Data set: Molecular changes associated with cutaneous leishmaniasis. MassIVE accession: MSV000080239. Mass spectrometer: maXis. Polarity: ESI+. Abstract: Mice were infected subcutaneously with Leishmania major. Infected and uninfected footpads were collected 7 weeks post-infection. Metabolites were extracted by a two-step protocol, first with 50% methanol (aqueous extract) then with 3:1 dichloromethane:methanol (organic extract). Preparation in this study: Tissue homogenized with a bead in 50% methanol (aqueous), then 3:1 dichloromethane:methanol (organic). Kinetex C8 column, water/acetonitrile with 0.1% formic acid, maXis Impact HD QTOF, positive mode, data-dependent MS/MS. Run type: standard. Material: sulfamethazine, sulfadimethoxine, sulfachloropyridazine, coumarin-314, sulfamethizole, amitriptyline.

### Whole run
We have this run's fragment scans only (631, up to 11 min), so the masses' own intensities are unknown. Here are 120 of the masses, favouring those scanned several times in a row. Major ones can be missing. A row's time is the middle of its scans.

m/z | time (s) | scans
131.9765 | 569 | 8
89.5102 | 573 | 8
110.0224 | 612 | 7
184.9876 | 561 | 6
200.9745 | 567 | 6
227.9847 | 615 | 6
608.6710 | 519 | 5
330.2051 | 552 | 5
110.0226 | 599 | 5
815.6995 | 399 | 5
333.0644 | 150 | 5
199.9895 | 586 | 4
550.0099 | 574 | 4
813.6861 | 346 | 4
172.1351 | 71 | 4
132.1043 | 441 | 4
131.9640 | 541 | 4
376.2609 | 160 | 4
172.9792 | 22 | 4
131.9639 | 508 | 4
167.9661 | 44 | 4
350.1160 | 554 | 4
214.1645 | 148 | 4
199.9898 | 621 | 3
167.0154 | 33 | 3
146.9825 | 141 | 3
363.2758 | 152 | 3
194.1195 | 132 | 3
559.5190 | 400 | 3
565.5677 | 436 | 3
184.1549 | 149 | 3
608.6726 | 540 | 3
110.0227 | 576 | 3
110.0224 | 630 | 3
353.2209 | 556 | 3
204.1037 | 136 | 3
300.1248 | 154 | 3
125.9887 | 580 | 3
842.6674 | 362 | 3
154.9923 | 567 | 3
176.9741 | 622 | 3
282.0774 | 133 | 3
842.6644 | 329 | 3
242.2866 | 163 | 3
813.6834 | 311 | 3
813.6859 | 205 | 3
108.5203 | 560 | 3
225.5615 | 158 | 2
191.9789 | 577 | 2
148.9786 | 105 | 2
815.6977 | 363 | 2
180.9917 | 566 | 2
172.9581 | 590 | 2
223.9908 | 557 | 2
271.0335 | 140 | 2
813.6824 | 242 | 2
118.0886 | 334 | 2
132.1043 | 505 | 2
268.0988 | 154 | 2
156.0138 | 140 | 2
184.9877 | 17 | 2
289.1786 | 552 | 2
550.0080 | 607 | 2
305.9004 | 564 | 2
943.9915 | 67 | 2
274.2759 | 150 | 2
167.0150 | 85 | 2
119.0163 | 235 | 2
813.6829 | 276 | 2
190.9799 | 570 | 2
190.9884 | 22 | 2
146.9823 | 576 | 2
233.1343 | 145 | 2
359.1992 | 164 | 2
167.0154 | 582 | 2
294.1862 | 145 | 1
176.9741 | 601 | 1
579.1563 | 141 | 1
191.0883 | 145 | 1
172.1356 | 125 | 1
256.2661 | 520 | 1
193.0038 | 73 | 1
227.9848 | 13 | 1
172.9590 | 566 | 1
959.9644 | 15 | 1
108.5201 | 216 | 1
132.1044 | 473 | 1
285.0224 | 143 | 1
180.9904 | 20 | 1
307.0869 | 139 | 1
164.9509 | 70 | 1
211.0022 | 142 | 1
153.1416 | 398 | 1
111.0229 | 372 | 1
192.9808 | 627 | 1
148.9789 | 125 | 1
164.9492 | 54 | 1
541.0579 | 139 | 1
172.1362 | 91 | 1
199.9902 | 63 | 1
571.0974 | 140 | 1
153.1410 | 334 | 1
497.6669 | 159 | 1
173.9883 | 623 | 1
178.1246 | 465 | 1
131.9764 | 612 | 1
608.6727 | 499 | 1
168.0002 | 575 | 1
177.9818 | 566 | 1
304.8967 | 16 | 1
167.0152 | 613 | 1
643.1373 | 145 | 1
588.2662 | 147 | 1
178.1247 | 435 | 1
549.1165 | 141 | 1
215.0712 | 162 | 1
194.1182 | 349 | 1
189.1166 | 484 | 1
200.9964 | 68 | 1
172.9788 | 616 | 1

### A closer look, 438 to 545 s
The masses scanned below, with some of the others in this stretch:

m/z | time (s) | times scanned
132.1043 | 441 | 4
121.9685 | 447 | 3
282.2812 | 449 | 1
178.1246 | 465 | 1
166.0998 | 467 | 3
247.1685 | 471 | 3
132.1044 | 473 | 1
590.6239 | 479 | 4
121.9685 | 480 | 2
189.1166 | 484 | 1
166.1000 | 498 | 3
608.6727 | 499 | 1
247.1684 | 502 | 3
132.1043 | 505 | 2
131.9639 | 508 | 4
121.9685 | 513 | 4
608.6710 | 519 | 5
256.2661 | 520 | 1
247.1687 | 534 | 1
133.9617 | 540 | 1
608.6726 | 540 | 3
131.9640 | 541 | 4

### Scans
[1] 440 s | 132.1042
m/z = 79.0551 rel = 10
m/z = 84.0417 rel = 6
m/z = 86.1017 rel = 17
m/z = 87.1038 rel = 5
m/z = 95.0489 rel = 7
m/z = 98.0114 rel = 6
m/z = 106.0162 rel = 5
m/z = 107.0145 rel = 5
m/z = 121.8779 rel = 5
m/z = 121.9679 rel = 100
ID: The ion is C6H14NO2+. Some main peaks are unassigned, so the spectrum may be mixed.

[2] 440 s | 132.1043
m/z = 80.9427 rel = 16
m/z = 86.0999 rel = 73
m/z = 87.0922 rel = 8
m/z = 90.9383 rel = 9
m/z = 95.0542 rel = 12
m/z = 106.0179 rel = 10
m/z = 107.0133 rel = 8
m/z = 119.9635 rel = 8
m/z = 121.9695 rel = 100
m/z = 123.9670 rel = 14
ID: Neutral losses: CH2O2 to 86.0999.

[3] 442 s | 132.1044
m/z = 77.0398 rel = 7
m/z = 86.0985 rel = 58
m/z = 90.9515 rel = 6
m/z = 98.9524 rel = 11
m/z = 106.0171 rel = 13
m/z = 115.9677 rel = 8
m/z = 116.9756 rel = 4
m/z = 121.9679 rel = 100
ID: Neutral losses: CH2O2 to 86.0985.

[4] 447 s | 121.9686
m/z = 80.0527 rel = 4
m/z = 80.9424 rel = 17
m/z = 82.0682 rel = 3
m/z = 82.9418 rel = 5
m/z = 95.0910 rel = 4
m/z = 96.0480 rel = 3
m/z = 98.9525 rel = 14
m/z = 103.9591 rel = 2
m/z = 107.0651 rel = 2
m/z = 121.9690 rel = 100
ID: Reads as inorganic or metal-containing ion.

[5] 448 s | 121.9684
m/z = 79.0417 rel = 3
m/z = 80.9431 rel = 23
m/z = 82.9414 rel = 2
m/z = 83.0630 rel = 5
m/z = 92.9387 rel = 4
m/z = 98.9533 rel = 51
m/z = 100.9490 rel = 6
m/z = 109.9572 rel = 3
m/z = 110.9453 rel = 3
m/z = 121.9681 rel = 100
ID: Reads as inorganic or metal-containing ion.

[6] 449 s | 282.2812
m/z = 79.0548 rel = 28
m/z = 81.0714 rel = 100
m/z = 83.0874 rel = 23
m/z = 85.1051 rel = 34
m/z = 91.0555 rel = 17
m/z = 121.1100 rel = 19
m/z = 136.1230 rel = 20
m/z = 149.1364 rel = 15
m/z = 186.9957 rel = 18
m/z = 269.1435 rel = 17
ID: Ion formula probably C18H36NO+.
Annotated peaks: 91.0555 C7H7+; 83.0874 C6H11+ (C12H25NO lost); 81.0714 C6H9+; 79.0548 C6H7+

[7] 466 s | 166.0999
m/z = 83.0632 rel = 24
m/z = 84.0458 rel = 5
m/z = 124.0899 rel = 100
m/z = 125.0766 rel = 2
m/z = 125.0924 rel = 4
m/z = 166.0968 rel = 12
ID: Ion C8H12N3O+, likely [M+H]+ of C8H11N3O; structure open. Some main peaks are unassigned, so the spectrum may be mixed.

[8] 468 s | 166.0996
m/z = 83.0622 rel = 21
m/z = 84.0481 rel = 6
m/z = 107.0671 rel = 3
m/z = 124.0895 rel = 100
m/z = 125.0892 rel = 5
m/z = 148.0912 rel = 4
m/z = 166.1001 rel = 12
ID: Ion C8H12N3O+, likely [M+H]+ of C8H11N3O; structure open.

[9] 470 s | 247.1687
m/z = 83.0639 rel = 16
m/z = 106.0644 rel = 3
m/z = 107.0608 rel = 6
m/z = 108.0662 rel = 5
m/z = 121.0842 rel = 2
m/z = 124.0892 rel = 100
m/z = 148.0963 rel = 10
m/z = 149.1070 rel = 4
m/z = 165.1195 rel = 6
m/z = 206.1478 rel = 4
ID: Ion formula probably C12H19N6+. This scan alone may not settle the call. Some main peaks are unassigned, so the spectrum may be mixed.

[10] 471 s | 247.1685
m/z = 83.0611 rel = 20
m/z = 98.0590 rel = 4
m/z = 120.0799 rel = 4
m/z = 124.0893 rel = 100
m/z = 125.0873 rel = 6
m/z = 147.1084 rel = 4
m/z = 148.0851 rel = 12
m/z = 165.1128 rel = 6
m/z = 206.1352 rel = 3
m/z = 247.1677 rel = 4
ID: Possibly a dimer of the ion at 124.0893. Tentative formulas, best first: C16H23O2+, score 0.14.

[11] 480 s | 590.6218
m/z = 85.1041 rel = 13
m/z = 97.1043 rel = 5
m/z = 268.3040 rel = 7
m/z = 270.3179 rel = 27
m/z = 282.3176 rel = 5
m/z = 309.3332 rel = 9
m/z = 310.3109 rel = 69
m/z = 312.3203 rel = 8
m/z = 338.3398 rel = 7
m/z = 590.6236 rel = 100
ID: Ion formula probably C40H80NO+.
Annotated peaks: 590.6236 C40H80NO+ precursor; 338.3398 C22H44NO+; 310.3109 C20H40NO+; 282.3176 C19H40N+; 270.3179 C18H40N+
Candidates for C40H79NO [M+H]+, with the chance of each: 0.39 N-octadecyldocos-13-enamide, CCCCCCCCC=CCCCCCCCCCCCC(=O)NCCCCCCCCCCCCCCCCCC; 0.61 other

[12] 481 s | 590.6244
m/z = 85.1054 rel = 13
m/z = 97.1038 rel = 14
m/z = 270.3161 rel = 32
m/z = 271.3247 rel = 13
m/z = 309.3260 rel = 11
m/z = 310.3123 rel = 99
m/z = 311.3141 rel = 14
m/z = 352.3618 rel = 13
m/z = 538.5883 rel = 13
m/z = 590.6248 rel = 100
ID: Ion formula probably C40H80NO+.
Annotated peaks: 590.6248 C40H80NO+ precursor; 538.5883 C36H76NO+ (C4H4 lost); 352.3618 C23H46NO+; 310.3123 C20H40NO+; 270.3161 C18H40N+
Candidates for C40H79NO [M+H]+, with the chance of each: 0.32 N-octadecyldocos-13-enamide, CCCCCCCCC=CCCCCCCCCCCCC(=O)NCCCCCCCCCCCCCCCCCC; 0.07 N-docosyloctadec-9-enamide, CCCCCCCCC=CCCCCCCCC(=O)NCCCCCCCCCCCCCCCCCCCCCC; 0.61 other

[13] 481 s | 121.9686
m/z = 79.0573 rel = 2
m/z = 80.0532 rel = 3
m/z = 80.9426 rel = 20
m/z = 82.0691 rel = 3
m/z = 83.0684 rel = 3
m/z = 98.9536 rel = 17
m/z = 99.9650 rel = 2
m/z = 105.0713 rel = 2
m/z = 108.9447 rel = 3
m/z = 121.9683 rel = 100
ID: Reads as inorganic or metal-containing ion.

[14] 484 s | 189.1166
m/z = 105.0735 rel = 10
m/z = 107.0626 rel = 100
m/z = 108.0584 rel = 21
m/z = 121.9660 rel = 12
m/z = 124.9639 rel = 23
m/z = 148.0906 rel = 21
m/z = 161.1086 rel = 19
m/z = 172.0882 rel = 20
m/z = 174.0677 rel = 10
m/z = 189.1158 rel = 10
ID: Tentative formulas, best first: C7H17N4S+, score 0.12.

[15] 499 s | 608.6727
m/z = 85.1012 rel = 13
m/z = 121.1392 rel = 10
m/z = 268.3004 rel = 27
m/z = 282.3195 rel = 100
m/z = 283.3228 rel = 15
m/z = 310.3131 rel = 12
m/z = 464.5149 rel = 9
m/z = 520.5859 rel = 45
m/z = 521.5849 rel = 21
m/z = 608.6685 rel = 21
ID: Ion formula probably C41H86NO+. This scan alone may not settle the call.

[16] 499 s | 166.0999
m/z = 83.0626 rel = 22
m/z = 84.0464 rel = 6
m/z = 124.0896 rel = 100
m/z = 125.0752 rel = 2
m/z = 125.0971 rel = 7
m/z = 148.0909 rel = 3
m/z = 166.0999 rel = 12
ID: Neutral losses: C2H2O to 124.0896.

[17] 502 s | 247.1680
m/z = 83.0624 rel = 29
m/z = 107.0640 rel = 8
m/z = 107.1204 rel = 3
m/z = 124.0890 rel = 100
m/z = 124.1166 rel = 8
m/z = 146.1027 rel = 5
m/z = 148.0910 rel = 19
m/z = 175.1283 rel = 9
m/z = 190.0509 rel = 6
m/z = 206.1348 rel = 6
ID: Ion formula probably C16H23O2+. This scan alone may not settle the call.

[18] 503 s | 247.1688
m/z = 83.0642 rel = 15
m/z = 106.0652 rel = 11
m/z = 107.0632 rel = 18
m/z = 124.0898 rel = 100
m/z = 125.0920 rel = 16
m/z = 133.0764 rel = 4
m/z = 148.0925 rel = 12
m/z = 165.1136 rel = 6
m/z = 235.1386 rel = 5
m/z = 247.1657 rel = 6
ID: Ion formula probably C16H23O2+. This scan alone may not settle the call.

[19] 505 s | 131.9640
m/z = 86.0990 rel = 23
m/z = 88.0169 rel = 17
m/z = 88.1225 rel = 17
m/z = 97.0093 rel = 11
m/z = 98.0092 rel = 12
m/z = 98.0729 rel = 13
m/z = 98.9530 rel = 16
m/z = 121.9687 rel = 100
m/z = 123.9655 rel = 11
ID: Reads as inorganic or metal-containing ion. This scan alone may not settle the call.

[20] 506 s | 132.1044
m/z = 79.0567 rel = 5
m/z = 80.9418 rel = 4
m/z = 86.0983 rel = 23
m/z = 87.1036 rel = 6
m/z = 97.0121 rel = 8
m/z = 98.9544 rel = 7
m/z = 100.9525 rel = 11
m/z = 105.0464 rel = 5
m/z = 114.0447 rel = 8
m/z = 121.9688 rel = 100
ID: Neutral losses: CH2O2 to 86.0983.

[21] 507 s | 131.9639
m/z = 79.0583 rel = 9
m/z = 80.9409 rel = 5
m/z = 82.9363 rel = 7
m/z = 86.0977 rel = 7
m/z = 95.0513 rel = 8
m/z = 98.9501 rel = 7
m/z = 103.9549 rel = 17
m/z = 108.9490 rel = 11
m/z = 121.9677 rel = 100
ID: Reads as inorganic or metal-containing ion. This scan alone may not settle the call.

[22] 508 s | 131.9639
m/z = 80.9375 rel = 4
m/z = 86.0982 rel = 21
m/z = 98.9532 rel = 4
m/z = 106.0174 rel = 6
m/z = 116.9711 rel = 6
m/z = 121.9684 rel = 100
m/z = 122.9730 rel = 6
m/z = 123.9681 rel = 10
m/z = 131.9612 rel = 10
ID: Reads as inorganic or metal-containing ion. This scan alone may not settle the call.

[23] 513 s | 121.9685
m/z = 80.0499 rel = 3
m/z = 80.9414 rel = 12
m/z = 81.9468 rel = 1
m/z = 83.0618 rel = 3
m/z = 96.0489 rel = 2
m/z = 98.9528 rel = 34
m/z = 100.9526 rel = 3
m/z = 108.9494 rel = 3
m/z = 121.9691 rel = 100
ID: Reads as inorganic or metal-containing ion.

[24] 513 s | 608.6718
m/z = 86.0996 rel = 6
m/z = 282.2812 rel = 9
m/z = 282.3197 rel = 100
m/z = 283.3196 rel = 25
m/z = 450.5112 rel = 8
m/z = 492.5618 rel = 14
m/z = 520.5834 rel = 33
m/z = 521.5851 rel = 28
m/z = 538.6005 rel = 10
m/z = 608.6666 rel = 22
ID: Ion formula probably C41H86NO+. This scan alone may not settle the call. Some main peaks are unassigned, so the spectrum may be mixed.

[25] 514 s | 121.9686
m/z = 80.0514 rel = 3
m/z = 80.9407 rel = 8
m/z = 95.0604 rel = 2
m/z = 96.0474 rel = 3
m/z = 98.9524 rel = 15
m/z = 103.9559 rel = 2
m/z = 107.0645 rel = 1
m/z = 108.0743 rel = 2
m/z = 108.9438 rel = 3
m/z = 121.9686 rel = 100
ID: Reads as inorganic or metal-containing ion.

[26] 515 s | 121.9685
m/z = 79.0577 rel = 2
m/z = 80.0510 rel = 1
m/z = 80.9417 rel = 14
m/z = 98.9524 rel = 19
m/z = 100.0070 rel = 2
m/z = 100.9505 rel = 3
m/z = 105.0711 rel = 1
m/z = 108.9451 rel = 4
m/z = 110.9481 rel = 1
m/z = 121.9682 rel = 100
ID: Reads as inorganic or metal-containing ion.

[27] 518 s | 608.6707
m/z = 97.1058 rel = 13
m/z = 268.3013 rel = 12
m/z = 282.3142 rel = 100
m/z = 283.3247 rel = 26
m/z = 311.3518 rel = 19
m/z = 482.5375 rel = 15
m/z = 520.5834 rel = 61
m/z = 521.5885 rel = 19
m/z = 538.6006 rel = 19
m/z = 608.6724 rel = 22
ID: Ion formula probably C41H86NO+.
Annotated peaks: 608.6724 C41H86NO+ precursor; 520.5834 C36H74N+ (C5H12O lost); 282.3142 C19H40N+; 268.3013 C18H38N+

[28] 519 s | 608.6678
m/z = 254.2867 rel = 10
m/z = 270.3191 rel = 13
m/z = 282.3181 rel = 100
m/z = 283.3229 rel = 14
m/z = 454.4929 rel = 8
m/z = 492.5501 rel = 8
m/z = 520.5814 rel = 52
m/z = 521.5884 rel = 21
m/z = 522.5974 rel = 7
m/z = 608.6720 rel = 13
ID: The ion is C41H86NO+.
Annotated peaks: 608.6720 C41H86NO+ precursor; 522.5974 C36H76N+ (C5H10O lost); 520.5814 C36H74N+ (C5H12O lost); 492.5501 C34H70N+ (C7H16O lost); 282.3181 C19H40N+; 270.3191 C18H40N+; 254.2867 C17H36N+

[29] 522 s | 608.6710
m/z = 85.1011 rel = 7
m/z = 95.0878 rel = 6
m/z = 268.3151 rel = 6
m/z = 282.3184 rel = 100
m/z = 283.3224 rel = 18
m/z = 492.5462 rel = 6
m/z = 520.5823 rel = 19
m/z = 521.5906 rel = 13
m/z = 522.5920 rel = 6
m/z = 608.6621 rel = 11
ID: Ion formula probably C41H86NO+.
Annotated peaks: 520.5823 C36H74N+ (C5H12O lost); 492.5462 C34H70N+ (C7H16O lost); 282.3184 C19H40N+; 85.1011 C6H13+

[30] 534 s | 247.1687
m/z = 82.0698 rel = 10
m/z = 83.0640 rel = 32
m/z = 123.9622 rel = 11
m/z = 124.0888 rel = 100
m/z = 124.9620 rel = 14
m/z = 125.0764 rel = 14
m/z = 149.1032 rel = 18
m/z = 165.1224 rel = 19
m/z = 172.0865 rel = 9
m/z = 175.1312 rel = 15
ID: Ion formula probably C12H19N6+. This scan alone may not settle the call. Some main peaks are unassigned, so the spectrum may be mixed.

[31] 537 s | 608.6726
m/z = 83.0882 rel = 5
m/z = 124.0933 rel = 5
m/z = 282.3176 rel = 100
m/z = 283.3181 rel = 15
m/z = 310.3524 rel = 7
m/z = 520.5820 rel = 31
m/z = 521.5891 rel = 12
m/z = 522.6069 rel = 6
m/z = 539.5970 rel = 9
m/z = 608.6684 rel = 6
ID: Tentative formulas, best first: C41H86NO+, score 0.47.

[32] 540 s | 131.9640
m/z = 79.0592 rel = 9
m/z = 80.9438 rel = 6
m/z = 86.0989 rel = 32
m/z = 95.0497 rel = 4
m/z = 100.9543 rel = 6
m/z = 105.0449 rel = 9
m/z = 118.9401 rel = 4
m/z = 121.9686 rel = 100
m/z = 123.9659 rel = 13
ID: Reads as inorganic or metal-containing ion. This scan alone may not settle the call.

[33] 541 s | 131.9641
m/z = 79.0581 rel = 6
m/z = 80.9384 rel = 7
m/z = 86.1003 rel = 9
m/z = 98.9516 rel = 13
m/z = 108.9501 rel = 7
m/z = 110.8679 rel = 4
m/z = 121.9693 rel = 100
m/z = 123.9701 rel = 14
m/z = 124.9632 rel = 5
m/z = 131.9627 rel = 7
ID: Reads as inorganic or metal-containing ion. This scan alone may not settle the call.

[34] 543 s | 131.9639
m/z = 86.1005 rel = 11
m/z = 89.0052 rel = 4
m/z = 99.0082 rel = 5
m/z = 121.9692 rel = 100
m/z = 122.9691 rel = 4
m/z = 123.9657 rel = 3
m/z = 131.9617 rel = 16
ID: Reads as inorganic or metal-containing ion. This scan alone may not settle the call.

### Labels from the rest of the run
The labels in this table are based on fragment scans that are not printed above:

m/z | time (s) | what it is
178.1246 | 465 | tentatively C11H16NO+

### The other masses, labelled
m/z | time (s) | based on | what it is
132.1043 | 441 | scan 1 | probably C6H14NO2+ (the spectrum may be mixed)
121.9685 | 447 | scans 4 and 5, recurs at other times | probably an inorganic or metal-containing ion (perhaps background, or a peak's tail)
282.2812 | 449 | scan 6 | tentatively C18H36NO+
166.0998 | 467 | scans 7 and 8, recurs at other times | probably C8H11N3O [M+H]+ (the spectrum may be mixed) (perhaps background, or a peak's tail)
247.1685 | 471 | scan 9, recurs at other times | tentatively C12H19N6+ (the spectrum may be mixed) (perhaps background, or a peak's tail)
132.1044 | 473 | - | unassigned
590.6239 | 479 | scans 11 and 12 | tentatively C40H80NO+
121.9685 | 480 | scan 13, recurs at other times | probably an inorganic or metal-containing ion (perhaps background, or a peak's tail)
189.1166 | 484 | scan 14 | unassigned
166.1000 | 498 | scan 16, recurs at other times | unassigned (perhaps background, or a peak's tail)
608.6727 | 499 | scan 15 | tentatively C41H86NO+
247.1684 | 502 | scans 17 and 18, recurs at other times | tentatively C16H23O2+ (perhaps background, or a peak's tail)
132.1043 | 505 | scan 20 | unassigned
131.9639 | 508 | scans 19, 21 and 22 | probably an inorganic or metal-containing ion
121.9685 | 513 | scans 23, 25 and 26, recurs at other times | probably an inorganic or metal-containing ion (perhaps background, or a peak's tail)
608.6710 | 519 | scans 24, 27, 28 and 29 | tentatively C41H86NO+ (the spectrum may be mixed)
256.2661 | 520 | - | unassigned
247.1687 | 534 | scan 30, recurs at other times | tentatively C12H19N6+ (the spectrum may be mixed) (perhaps background, or a peak's tail)
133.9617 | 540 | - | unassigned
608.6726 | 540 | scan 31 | unassigned
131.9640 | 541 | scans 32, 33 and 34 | probably an inorganic or metal-containing ion